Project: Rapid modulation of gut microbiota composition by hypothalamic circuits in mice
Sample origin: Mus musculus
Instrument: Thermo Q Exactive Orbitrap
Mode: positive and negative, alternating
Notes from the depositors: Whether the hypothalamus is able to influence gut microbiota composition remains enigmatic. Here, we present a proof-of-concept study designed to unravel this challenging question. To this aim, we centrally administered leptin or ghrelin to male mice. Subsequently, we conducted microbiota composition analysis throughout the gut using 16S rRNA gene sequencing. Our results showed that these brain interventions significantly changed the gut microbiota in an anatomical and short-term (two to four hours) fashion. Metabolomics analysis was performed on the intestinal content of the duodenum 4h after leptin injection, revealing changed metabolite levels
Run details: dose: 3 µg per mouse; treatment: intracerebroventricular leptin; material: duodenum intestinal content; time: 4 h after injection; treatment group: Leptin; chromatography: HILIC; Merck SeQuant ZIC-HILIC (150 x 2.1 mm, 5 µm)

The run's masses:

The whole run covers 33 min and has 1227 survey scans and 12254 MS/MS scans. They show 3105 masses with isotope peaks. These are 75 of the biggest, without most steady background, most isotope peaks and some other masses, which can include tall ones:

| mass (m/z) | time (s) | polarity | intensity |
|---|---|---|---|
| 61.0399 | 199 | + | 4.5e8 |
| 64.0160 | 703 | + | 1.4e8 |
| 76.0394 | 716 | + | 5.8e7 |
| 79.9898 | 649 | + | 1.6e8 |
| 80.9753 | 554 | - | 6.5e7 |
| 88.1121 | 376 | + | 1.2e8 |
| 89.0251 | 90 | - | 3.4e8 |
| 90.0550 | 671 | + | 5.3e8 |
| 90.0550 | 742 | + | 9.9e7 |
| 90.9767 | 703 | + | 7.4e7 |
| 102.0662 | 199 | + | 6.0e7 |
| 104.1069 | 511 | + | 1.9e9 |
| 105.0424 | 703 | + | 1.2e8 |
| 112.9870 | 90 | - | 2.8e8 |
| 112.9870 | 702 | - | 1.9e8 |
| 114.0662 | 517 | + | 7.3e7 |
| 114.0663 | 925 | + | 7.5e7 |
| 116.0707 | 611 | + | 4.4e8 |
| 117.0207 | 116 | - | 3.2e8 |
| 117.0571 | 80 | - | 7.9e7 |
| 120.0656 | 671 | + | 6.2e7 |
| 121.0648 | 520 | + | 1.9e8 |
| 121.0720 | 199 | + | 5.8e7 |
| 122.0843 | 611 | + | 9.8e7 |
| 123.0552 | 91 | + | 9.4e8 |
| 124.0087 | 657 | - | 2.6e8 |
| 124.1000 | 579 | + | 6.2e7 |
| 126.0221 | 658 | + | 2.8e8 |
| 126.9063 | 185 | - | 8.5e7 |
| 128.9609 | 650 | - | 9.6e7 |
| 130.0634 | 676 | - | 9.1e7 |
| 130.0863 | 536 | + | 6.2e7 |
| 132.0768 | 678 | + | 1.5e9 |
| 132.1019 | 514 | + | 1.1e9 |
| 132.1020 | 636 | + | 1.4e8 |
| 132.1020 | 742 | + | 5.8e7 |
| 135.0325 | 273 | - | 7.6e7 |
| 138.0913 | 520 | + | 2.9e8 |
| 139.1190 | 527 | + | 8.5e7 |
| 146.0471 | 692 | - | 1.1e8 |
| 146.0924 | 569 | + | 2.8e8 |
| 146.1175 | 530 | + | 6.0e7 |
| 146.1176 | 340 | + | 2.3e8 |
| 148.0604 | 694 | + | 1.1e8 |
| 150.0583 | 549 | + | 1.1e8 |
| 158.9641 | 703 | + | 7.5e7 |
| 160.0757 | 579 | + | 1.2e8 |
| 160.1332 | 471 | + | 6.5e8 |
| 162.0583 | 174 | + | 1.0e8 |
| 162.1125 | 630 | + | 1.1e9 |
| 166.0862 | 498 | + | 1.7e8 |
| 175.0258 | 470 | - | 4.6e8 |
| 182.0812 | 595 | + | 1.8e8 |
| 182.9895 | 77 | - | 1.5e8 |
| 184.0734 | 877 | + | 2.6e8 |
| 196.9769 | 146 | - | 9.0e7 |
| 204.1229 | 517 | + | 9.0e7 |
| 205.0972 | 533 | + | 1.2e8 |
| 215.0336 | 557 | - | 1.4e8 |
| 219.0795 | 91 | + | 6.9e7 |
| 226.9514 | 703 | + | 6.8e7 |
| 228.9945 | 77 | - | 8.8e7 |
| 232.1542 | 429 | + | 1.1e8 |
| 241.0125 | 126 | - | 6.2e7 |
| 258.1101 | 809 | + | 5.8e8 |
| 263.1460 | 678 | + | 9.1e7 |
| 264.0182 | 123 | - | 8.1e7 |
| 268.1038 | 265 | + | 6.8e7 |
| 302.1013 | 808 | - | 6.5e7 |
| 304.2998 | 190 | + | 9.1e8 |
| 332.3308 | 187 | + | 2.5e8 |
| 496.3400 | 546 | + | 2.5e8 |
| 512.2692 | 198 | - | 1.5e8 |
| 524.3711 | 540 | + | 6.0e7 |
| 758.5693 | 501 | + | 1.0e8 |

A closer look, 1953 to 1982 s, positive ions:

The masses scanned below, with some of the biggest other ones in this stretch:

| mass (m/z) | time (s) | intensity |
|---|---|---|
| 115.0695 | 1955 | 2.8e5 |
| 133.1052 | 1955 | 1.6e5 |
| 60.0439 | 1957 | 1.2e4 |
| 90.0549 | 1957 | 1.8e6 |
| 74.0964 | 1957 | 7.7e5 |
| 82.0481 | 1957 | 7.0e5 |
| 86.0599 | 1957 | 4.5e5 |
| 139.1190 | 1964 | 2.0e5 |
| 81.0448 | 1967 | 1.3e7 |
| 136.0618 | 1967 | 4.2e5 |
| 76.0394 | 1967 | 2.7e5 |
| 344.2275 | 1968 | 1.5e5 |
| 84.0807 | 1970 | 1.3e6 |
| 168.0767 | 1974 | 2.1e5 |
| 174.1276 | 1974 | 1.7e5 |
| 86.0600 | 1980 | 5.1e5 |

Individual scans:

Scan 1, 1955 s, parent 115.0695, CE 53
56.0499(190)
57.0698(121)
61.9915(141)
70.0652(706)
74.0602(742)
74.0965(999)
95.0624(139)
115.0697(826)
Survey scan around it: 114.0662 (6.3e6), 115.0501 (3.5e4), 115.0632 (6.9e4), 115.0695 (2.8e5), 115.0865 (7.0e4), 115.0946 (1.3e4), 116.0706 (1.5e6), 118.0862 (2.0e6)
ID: Ion formula C4H8N3O+; adduct and structure open. The selected precursor is its M+1 isotope peak.

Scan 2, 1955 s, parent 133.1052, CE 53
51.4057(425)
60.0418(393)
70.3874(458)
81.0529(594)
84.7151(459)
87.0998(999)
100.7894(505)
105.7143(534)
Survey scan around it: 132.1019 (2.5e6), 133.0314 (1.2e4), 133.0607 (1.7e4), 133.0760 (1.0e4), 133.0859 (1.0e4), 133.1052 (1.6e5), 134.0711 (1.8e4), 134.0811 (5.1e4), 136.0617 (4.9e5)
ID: Neutral losses: CH2O2 to 87.0998. Best ion formula, uncertain: C6H14NO2+. The selected precursor is its M+1 isotope peak.

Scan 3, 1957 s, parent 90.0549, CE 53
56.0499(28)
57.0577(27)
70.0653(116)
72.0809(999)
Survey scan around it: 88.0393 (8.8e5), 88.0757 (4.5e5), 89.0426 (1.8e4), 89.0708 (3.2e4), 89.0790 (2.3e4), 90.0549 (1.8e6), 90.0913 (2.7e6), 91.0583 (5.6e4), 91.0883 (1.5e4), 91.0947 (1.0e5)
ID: Ion formula C3H8NO2+; adduct and structure open. Some main peaks are unassigned, so the spectrum may be mixed. The spectrum may be mixed.

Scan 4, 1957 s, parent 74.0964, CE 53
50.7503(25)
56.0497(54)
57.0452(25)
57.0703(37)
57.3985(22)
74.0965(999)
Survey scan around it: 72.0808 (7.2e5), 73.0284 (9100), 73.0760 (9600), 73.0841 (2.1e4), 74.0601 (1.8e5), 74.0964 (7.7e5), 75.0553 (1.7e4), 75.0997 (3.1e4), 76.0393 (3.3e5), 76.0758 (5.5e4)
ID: Neutral losses: NH3 to 57.0703. Ion formula C4H12N+; adduct and structure open.

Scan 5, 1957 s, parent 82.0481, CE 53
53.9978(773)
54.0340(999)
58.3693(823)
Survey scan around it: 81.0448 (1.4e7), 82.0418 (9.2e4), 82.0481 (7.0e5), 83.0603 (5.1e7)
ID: Ion formula C4H5N2+; adduct and structure open. The selected precursor is its M+1 isotope peak.

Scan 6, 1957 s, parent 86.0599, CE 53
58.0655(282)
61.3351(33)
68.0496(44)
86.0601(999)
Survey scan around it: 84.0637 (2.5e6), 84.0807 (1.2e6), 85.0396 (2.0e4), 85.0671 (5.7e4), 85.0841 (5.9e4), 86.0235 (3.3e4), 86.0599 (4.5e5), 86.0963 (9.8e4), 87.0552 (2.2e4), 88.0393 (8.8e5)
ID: Neutral losses: H2O to 68.0496, CO to 58.0655. Likely formula C4H7NO ([M+H]+, ion C4H8NO+). (p = 0.89)

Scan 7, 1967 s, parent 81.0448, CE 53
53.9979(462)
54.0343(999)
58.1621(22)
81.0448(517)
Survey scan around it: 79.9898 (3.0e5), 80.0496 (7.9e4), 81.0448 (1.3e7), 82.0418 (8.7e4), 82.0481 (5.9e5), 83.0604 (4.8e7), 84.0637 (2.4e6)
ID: Neutral losses: HCN to 54.0343. Likely formula C4H4N2 ([M+H]+, ion C4H5N2+). (p = 0.88).
Possible structures for C4H4N2 [M+H]+ (probability):
- 29% Pyrimidine, c1cncnc1
- 7% Pyridazine, c1ccnnc1
- 7% Pyrazine, c1cnccn1
- 57% other

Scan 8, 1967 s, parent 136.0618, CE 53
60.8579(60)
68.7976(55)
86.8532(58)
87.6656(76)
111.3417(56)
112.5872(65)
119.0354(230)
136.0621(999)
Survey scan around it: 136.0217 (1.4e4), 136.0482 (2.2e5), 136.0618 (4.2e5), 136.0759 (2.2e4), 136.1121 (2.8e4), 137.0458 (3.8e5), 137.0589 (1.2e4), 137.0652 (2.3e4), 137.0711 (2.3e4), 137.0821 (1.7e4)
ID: Neutral losses: NH3 to 119.0354. Ion formula C5H6N5+; adduct and structure open. This scan alone may not settle the call.

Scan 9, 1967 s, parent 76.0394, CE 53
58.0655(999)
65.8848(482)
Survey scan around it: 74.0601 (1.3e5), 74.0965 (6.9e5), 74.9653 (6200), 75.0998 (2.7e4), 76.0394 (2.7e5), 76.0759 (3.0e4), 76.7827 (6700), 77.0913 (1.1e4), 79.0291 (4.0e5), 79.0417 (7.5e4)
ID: Best ion formula, uncertain: C2H6NO2+. This scan alone may not settle the call. Some main peaks are unassigned, so the spectrum may be mixed.

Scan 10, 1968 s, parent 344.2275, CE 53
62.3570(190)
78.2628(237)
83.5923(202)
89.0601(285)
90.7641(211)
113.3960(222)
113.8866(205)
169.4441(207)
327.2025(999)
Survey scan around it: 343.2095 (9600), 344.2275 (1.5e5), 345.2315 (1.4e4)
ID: Neutral losses: NH3 to 327.2025. [M+NH4]+ of C14H30O8; a weak lead is heptaethylene glycol, OCCOCCOCCOCCOCCOCCOCCO or something close to it. Some main peaks are unassigned, so the spectrum may be mixed.

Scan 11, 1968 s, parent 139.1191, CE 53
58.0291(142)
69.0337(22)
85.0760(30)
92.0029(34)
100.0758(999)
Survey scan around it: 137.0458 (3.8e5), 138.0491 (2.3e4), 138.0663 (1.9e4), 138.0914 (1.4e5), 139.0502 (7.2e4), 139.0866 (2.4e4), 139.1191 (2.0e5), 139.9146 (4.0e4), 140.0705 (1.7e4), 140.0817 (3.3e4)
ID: Not annotated.

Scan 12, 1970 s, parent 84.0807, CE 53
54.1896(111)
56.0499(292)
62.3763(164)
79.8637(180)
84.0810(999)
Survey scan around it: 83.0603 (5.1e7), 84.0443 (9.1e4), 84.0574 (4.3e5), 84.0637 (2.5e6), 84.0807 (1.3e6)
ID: Neutral losses: C2H4 to 56.0499. Ion formula C5H10N+; adduct and structure open. This scan alone may not settle the call. The spectrum may be mixed.

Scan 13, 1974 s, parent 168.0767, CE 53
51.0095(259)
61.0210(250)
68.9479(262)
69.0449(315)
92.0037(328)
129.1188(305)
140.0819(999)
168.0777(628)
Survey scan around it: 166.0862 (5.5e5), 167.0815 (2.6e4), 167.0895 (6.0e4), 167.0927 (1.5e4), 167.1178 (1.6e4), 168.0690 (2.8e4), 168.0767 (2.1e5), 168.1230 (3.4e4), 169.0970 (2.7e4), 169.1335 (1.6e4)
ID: Neutral losses: CO to 140.0819. Ion formula C7H10N3O2+; adduct and structure open. This scan alone may not settle the call. (p = 0.95)

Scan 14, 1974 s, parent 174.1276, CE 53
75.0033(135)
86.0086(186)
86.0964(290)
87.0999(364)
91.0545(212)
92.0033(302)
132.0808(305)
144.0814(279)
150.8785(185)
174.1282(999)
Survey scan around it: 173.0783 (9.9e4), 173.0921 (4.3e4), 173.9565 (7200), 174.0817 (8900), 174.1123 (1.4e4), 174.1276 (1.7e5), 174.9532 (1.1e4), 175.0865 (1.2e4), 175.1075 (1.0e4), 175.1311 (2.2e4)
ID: Neutral losses: C3H6 to 132.0808. Ion formula C12H16N+; adduct and structure open.

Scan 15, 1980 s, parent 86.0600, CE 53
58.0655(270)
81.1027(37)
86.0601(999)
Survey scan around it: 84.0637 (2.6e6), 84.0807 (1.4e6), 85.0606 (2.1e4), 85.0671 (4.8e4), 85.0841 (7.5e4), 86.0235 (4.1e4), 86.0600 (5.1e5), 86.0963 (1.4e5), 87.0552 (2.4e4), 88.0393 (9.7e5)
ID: Neutral losses: CO to 58.0655. Ion formula C4H8NO+; adduct and structure open. This scan alone may not settle the call. (p = 0.97)

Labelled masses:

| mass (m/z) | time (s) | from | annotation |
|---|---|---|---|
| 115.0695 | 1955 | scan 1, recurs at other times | perhaps an isotope peak of C4H8N3O+ (perhaps background, or a peak's tail) |
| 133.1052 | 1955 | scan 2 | perhaps an isotope peak of C6H14NO2+ |
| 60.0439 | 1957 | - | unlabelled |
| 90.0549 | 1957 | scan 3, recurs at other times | probably C3H8NO2+ (the spectrum may be mixed) (perhaps background, or a peak's tail) |
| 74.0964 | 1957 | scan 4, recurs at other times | probably C4H12N+ (perhaps background, or a peak's tail) |
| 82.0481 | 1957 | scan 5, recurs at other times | perhaps an isotope peak of C4H5N2+ (perhaps background, or a peak's tail) |
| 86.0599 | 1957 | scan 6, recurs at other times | probably C4H7NO [M+H]+ (perhaps background, or a peak's tail) |
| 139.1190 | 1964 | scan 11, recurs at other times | unlabelled (perhaps background, or a peak's tail) |
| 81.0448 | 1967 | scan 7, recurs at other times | probably C4H4N2 [M+H]+ (perhaps background, or a peak's tail) |
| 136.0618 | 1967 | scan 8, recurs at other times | probably C5H6N5+ (perhaps background, or a peak's tail) |
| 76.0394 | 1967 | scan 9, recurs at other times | tentatively C2H6NO2+ (the spectrum may be mixed) (perhaps background, or a peak's tail) |
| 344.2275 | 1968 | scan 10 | tentatively heptaethylene glycol or an isomer, C14H30O8 [M+NH4]+ (the spectrum may be mixed), usually a lab contaminant |
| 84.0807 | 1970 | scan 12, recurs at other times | probably C5H10N+ (the spectrum may be mixed) (perhaps background, or a peak's tail) |
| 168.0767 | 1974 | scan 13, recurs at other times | probably C7H10N3O2+ (perhaps background, or a peak's tail) |
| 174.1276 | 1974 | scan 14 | probably C12H16N+ |
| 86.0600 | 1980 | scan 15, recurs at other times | probably C4H8NO+ (perhaps background, or a peak's tail) |